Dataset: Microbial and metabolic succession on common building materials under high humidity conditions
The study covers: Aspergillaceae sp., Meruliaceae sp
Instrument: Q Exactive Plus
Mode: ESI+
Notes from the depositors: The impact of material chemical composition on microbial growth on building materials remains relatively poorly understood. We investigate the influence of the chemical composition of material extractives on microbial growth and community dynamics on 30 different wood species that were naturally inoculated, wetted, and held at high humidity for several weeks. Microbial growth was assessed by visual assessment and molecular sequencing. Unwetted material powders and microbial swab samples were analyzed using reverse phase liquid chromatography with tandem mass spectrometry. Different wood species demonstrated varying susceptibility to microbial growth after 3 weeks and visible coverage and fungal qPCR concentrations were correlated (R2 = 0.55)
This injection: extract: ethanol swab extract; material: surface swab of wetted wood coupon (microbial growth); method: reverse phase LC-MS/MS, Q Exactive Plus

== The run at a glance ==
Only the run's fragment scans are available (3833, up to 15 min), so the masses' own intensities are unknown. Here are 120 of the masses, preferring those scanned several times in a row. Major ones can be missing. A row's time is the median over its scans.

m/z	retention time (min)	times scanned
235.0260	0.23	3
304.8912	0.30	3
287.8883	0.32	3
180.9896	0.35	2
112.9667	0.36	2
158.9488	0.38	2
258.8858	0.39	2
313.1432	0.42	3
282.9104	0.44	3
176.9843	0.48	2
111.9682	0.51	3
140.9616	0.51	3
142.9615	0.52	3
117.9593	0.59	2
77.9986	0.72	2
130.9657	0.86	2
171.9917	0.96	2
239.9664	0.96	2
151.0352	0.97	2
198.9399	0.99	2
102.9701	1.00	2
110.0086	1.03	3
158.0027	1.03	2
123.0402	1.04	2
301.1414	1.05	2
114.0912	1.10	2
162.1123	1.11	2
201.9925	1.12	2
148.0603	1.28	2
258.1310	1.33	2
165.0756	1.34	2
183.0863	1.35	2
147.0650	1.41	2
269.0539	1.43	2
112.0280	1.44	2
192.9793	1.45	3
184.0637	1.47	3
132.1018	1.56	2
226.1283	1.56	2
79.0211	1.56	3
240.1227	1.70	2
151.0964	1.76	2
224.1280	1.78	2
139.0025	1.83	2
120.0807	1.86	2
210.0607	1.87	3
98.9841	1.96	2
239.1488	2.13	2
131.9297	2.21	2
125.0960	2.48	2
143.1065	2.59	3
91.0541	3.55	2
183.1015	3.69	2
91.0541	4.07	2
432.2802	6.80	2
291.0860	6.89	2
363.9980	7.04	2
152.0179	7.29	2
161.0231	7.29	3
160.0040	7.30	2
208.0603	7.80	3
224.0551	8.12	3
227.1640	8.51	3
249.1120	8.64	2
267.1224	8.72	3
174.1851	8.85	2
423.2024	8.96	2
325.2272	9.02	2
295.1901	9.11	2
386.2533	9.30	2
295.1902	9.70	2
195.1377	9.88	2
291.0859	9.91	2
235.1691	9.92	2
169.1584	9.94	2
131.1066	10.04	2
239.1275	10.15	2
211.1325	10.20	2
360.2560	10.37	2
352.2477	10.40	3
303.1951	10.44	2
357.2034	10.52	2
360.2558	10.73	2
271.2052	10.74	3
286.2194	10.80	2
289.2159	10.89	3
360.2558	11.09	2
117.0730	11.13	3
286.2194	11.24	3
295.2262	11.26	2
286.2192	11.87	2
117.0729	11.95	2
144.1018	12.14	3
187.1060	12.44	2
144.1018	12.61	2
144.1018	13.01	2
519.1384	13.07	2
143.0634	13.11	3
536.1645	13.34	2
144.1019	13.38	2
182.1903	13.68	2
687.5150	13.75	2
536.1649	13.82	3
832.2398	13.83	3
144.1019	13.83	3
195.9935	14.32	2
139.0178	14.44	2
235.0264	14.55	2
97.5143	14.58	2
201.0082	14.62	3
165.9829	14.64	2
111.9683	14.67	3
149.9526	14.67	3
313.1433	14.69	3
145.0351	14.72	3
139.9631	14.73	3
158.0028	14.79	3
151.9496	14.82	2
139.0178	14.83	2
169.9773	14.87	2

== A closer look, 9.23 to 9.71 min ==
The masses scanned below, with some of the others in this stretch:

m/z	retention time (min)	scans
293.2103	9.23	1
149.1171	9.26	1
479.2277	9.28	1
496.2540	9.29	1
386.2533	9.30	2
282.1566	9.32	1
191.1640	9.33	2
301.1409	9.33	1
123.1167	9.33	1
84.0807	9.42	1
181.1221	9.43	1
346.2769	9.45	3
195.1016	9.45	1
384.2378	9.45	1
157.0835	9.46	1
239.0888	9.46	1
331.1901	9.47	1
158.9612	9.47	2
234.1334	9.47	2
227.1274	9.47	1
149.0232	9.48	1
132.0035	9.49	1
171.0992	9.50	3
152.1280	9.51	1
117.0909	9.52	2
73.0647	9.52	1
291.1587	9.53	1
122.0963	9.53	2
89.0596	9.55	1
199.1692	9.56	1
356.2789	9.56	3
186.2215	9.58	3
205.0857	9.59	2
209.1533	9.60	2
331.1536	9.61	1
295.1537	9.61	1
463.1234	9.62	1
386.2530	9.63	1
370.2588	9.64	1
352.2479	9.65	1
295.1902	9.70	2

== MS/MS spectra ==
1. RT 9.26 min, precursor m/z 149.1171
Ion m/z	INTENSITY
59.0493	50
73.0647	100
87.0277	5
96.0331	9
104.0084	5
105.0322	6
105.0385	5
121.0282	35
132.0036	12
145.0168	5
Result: Likely formula C7H16O3 ([M+H]+, ion C7H17O3+). (p = 0.95). Class: Organooxygen compounds.
Peak assignments: m/z 73.0647 C4H9O+ (loss of C3H8O2); m/z 59.0493 C3H7O+ (loss of C4H10O2)
Candidates for C7H16O3 [M+H]+, with the chance of each: 0.08 1-(1-methoxypropan-2-yloxy)propan-2-ol, COCC(C)OCC(C)O; 0.03 2-(2-methoxypropoxy)propan-1-ol, COC(C)COC(C)CO; 0.03 1-(2-methoxypropoxy)propan-2-ol, COC(C)COCC(C)O; 0.86 not listed

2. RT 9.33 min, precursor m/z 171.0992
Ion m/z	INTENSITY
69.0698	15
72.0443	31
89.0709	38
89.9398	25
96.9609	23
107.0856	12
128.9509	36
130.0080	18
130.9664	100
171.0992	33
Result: Ion formula C7H16NaO3+; adduct and structure open. This ion alone may not settle the call. Much of the strong signal is not assigned to this ion.

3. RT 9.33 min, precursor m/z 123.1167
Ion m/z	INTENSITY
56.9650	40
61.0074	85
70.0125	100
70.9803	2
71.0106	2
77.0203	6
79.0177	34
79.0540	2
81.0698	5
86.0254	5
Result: Tentative composition C9H15+. Possibly formed in the source. Much of the strong signal is not assigned to this ion.

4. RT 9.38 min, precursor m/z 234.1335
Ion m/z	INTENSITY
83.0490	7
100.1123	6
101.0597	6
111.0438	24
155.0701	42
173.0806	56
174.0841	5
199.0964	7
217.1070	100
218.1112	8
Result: Ion formula C10H20NO5+; adduct and structure open. (p = 1.00).
Peak assignments: m/z 217.1070 C10H17O5+ (loss of NH3); m/z 199.0964 C10H15O4+ (loss of H2O + NH3); m/z 173.0806 C8H13O4+ (loss of C2H7NO); m/z 155.0701 C8H11O3+; m/z 111.0438 C6H7O2+; m/z 101.0597 C5H9O2+ (loss of C5H11NO3); m/z 83.0490 C5H7O+ (loss of C5H13NO4)

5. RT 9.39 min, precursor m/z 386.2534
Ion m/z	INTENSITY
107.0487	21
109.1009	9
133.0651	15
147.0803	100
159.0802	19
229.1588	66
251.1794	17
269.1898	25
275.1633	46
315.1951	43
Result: Tentative formulas, best first: C20H36NO6+ 0.52. Under C20H36NO6+: assigned ions: 315.1951 C20H27O3+, 275.1633 C17H23O3+, 269.1898 C19H25O+, 251.1794 C19H23+, 159.0802 C11H11O+, 147.0803 C10H11O+, 133.0651 C9H9O+, 109.1009 C8H13+, 107.0487 C7H7O+. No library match.

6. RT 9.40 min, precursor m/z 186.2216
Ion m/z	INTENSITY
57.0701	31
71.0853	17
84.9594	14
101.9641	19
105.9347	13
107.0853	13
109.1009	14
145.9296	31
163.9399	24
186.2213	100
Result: Ion formula C12H28N+; adduct and structure open. Much of the strong signal is not assigned to this ion.

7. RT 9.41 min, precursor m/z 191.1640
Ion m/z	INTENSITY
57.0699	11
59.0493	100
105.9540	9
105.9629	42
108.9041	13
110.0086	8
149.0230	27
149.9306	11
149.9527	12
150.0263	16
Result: Likely formula C10H22O3 ([M+H]+, ion C10H23O3+). Much of the strong signal is not assigned to this ion.

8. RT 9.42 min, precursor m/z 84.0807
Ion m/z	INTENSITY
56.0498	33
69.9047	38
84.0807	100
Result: Ion formula C5H10N+; adduct and structure open. A better scan would help confirm this.

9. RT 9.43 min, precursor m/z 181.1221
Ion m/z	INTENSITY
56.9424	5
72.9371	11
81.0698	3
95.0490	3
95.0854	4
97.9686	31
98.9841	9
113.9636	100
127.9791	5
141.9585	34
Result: Tentative composition C11H17O2+. The call may need more than this one scan. Much of the strong signal is not assigned to this ion.

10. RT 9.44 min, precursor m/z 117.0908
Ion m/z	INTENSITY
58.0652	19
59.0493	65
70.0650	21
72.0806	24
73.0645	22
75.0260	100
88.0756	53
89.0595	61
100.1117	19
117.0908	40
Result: The ion at 59.0493 would be the monomer if this is a proton-bound dimer. Precursor loses C2H4 to 89.0595. Low-mass fragments fit 89.0595 C4H9O2+, 88.0756 C4H10NO+, 72.0806 C4H10N+, 70.0650 C4H8N+, 59.0493 C3H7O+, 58.0652 C3H8N+. Possible markers: 89.0595 (polyethylene glycol unit), 70.0650 (proline immonium). Formula: undetermined. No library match.

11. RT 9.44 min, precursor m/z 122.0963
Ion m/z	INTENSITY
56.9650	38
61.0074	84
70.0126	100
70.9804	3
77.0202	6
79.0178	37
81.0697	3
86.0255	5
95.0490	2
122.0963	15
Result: Tentative composition C8H12N+. The call may need more than this one scan. Much of the strong signal is not assigned to this ion.

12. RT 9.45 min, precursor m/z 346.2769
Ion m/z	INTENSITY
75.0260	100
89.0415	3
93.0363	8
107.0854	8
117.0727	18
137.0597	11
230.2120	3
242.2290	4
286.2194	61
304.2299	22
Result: Precursor loses C3H6 to 304.2299. Low-mass fragments fit 107.0854 C8H11+. Tentative formulas, best first: C19H40NO2S+ 0.27. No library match.

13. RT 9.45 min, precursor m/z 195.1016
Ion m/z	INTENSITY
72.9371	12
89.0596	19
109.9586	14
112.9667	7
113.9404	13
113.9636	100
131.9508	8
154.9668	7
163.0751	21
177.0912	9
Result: Likely formula C11H14O3 ([M+H]+, ion C11H15O3+). Much of the strong signal is not assigned to this ion.

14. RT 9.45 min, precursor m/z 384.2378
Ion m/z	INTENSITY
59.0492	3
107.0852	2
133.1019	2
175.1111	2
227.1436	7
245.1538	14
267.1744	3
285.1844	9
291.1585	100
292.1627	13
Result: Likely formula C20H30O6 ([M+NH4]+, ion C20H34NO6+). (p = 0.95).
Peak assignments: m/z 291.1585 C17H23O4+; m/z 285.1844 C19H25O2+

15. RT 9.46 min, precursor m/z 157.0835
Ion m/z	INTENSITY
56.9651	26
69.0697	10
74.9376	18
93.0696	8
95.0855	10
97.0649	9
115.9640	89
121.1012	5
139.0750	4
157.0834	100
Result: Ion formula C6H14NaO3+; adduct and structure open. This ion alone may not settle the call. Much of the strong signal is not assigned to this ion.

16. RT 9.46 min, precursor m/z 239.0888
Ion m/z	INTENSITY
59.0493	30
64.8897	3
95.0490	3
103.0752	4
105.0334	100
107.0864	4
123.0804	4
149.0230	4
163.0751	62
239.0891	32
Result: Tentatively Lactone G (AA-DEG), O=C1CCCCC(=O)OCCOCCO1 (C10H16O5, [M+Na]+). This ion alone may not settle the call. (p = 0.58).
Peak assignments: m/z 239.0891 C10H16NaO5+ (precursor); m/z 163.0751 C10H11O2+; m/z 105.0334 C7H5O+; m/z 103.0752 C5H11O2+ (loss of C5H5NaO3); m/z 59.0493 C3H7O+ (loss of C7H9NaO4)

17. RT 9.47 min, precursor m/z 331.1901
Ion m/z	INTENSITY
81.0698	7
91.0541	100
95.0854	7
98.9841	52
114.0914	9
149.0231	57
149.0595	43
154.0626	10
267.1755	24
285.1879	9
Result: Ion formula C20H27O4+; adduct and structure open. (p = 0.99).
Peak assignments: m/z 267.1755 C19H23O+ (loss of CH2O2 + H2O); m/z 149.0595 C9H9O2+ (loss of C11H18O2); m/z 149.0231 C8H5O3+ (loss of C12H22O); m/z 95.0854 C7H11+; m/z 91.0541 C7H7+; m/z 81.0698 C6H9+

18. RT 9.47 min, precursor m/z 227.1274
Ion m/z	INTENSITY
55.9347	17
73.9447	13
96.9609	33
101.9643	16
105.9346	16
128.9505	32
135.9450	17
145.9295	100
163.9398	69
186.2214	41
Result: Likely inorganic or metal-containing ion. (p = 0.80)

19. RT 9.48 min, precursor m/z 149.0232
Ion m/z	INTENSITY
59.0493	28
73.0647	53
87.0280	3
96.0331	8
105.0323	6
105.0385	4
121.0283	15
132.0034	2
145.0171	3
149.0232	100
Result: Ion formula C8H5O3+; adduct and structure open. Possibly formed in the source.

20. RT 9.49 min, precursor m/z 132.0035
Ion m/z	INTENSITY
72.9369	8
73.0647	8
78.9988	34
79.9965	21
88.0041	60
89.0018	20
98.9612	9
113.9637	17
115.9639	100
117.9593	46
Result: Formula: undetermined. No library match.

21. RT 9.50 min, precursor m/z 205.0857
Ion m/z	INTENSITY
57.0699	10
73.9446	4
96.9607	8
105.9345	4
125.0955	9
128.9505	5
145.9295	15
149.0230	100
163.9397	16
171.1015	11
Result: Ion formula C12H13O3+; adduct and structure open. (p = 0.94).
Peak assignments: m/z 149.0230 C8H5O3+ (loss of C4H8); m/z 57.0699 C4H9+ (loss of C8H4O3)
Candidates for C12H14O4 [M+H-H2O]+, with the chance of each: 0.29 Diethyl phthalate, CCOC(=O)c1ccccc1C(=O)OCC; 0.08 Monobutyl phthalate, CCCCOC(=O)c1ccccc1C(=O)O; 0.63 not listed

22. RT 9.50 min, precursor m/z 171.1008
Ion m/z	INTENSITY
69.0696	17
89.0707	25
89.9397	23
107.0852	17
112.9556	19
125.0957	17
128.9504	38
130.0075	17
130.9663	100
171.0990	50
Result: Precursor loses CH2O2 to 125.0957, CH2O2 + H2O to 107.0852. Low-mass fragments fit 107.0852 C8H11+, 69.0696 C5H9+. Formula: undetermined. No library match.

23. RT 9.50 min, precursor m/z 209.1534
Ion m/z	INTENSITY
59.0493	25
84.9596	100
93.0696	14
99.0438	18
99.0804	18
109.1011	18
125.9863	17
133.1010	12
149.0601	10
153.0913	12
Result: Ion formula C13H21O2+; adduct and structure open. Much of the strong signal is not assigned to this ion.

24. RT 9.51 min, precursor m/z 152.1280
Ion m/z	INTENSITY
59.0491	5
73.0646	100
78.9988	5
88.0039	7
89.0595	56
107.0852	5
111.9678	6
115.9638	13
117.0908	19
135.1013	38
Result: Tentatively 2-(2-Ethoxyethoxy)ethanol, CCOCCOCCO (C6H14O3, [M+NH4]+). (p = 0.66). Class: Organooxygen compounds.
Peak assignments: m/z 135.1013 C6H15O3+ (loss of NH3); m/z 117.0908 C6H13O2+ (loss of H2O + NH3); m/z 89.0595 C4H9O2+; m/z 73.0646 C4H9O+; m/z 59.0491 C3H7O+
Candidates for C6H14O3 [M+NH4]+, with the chance of each: 0.66 2-(2-Ethoxyethoxy)ethanol, CCOCCOCCO; 0.34 not listed

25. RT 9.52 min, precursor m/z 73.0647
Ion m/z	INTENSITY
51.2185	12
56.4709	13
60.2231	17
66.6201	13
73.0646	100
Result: Ion formula C4H9O+; adduct and structure open. A better scan would help confirm this.

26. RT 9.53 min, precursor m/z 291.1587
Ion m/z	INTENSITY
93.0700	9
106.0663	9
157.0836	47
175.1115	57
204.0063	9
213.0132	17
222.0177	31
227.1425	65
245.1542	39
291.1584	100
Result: Ion formula C17H23O4+; adduct and structure open. (p = 0.97).
Peak assignments: m/z 291.1584 C17H23O4+ (precursor); m/z 245.1542 C16H21O2+ (loss of CH2O2); m/z 227.1425 C16H19O+ (loss of CH2O2 + H2O); m/z 175.1115 C12H15O+ (loss of C5H8O3); m/z 93.0700 C7H9+ (loss of C10H14O4)

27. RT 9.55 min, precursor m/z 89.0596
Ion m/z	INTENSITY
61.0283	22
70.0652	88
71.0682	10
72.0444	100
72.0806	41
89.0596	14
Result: Precursor loses C2H4 to 61.0283. Low-mass fragments fit 61.0283 C2H5O2+. Formula: undetermined. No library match.

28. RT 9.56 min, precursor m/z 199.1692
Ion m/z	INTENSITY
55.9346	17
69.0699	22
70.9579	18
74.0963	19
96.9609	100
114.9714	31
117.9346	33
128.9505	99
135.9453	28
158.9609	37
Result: Tentative composition C12H23O2+. Much of the strong signal is not assigned to this ion.

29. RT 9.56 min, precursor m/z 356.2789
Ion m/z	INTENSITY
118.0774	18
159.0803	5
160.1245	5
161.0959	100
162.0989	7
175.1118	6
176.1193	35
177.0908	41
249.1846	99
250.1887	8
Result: Tentatively 1,4-bis(2-tert-butylperoxypropan-2-yl)benzene, CC(C)(C)OOC(C)(C)c1ccc(C(C)(C)OOC(C)(C)C)cc1 (C20H34O4, [M+NH4]+). (p = 0.57).
Peak assignments: m/z 177.0908 C11H13O2+; m/z 176.1193 C12H16O+•; m/z 175.1118 C12H15O+; m/z 161.0959 C11H13O+; m/z 159.0803 C11H11O+; m/z 118.0774 C9H10+•
Candidates for C20H34O4 [M+NH4]+, with the chance of each: 0.57 1,4-bis(2-tert-butylperoxypropan-2-yl)benzene, CC(C)(C)OOC(C)(C)c1ccc(C(C)(C)OOC(C)(C)C)cc1; 0.43 not listed

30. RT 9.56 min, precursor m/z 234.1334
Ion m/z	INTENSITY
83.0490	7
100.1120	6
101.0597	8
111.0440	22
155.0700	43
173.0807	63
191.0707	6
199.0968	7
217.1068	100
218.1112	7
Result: Ion formula C10H20NO5+; adduct and structure open. (p = 1.00).
Peak assignments: m/z 217.1068 C10H17O5+ (loss of NH3); m/z 199.0968 C10H15O4+ (loss of H2O + NH3); m/z 173.0807 C8H13O4+ (loss of C2H7NO); m/z 155.0700 C8H11O3+; m/z 111.0440 C6H7O2+; m/z 101.0597 C5H9O2+ (loss of C5H11NO3); m/z 83.0490 C5H7O+ (loss of C5H13NO4)

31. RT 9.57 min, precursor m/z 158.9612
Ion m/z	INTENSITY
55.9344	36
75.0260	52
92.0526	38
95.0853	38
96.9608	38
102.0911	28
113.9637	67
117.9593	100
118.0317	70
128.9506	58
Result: Likely inorganic or metal-containing ion. (p = 0.80)

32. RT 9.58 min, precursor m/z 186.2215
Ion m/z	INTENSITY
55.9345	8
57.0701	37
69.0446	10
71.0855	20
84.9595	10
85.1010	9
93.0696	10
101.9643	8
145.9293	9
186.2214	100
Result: Ion formula C12H28N+; adduct and structure open.

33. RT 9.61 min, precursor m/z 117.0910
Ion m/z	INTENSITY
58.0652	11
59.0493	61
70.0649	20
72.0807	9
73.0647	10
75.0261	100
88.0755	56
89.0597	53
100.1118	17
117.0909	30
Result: The ion at 59.0493 would be the monomer if this is a proton-bound dimer. Precursor loses C2H4 to 89.0597. Low-mass fragments fit 89.0597 C4H9O2+, 88.0755 C4H10NO+, 72.0807 C4H10N+, 70.0649 C4H8N+, 59.0493 C3H7O+, 58.0652 C3H8N+. Possible markers: 89.0597 (polyethylene glycol unit), 70.0649 (proline immonium). Formula: undetermined. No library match.

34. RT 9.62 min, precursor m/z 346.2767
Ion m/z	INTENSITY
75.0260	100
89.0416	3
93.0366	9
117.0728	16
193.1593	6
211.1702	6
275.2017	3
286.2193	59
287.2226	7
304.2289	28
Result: Precursor loses C3H6 to 304.2289. Tentative formulas, best first: C19H40NO2S+ 0.16. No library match.

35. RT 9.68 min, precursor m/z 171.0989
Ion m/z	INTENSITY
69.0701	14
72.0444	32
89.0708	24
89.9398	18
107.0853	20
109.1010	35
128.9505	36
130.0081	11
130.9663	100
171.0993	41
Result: Ion formula C7H16NaO3+; adduct and structure open. This ion alone may not settle the call. Much of the strong signal is not assigned to this ion.

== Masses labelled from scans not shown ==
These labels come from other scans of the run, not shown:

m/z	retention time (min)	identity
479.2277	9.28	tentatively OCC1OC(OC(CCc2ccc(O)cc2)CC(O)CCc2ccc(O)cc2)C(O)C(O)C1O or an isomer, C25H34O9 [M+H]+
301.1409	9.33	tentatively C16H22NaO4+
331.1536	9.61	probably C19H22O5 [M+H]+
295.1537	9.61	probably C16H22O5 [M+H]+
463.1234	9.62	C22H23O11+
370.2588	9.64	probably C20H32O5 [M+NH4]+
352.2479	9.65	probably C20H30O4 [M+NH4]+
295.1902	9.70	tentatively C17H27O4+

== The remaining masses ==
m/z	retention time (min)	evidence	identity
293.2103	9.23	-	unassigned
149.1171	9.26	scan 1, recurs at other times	probably C7H16O3 [M+H]+ (perhaps background, or a peak's tail)
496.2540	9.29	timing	probably [M+NH4]+ of the molecule that gives 479.2277 (C25H34O9)
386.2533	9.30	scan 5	unassigned
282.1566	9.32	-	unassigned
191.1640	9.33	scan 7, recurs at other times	probably C10H22O3 [M+H]+ (the spectrum may be mixed) (perhaps background, or a peak's tail)
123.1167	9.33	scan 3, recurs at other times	tentatively C9H15+ (the spectrum may be mixed) (perhaps background, or a peak's tail)
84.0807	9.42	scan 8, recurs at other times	probably C5H10N+ (perhaps background, or a peak's tail)
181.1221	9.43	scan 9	tentatively C11H17O2+ (the spectrum may be mixed)
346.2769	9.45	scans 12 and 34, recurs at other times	unassigned (perhaps background, or a peak's tail)
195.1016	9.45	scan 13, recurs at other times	probably C11H14O3 [M+H]+ (the spectrum may be mixed) (perhaps background, or a peak's tail)
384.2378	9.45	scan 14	probably C20H30O6 [M+NH4]+
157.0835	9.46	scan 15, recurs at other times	probably C6H14NaO3+ (the spectrum may be mixed) (perhaps background, or a peak's tail)
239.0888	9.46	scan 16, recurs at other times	tentatively Lactone G (AA-DEG), C10H16O5 [M+Na]+, usually a lab contaminant (perhaps background, or a peak's tail)
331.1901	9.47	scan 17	C20H27O4+
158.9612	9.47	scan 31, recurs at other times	probably an inorganic or metal-containing ion (perhaps background, or a peak's tail)
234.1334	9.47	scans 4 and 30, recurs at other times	C10H20NO5+ (perhaps background, or a peak's tail)
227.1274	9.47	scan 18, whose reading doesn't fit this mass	unassigned
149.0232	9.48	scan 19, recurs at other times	probably C8H5O3+ (perhaps background, or a peak's tail)
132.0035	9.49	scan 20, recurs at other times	unassigned (perhaps background, or a peak's tail)
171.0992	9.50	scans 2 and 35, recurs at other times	probably C7H16NaO3+ (the spectrum may be mixed) (perhaps background, or a peak's tail)
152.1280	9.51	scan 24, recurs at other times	tentatively 2-(2-Ethoxyethoxy)ethanol, C6H14O3 [M+NH4]+, usually a lab contaminant (perhaps background, or a peak's tail)
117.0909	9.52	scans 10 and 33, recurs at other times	unassigned (perhaps background, or a peak's tail)
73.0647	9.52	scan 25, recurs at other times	probably C4H9O+ (perhaps background, or a peak's tail)
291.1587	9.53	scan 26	C17H23O4+
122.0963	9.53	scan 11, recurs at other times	tentatively C8H12N+ (the spectrum may be mixed) (perhaps background, or a peak's tail)
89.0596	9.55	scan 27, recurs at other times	unassigned (perhaps background, or a peak's tail)
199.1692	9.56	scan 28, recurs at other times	tentatively C12H23O2+ (the spectrum may be mixed) (perhaps background, or a peak's tail)
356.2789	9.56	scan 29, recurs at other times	tentatively 1,4-bis(2-tert-butylperoxypropan-2-yl)benzene, C20H34O4 [M+NH4]+, usually a lab contaminant (perhaps background, or a peak's tail)
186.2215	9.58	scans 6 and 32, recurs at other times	probably C12H28N+ (the spectrum may be mixed) (perhaps background, or a peak's tail)
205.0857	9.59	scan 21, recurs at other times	C12H13O3+ (perhaps background, or a peak's tail)
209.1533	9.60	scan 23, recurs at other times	probably C13H21O2+ (the spectrum may be mixed) (perhaps background, or a peak's tail)
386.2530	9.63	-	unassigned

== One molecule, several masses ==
- At 9.28 min, 2 masses probably come from one molecule, tentatively OCC1OC(OC(CCc2ccc(O)cc2)CC(O)CCc2ccc(O)cc2)C(O)C(O)C1O or an isomer (C25H34O9): 479.2277 [M+H]+ and 496.2540 [M+NH4]+.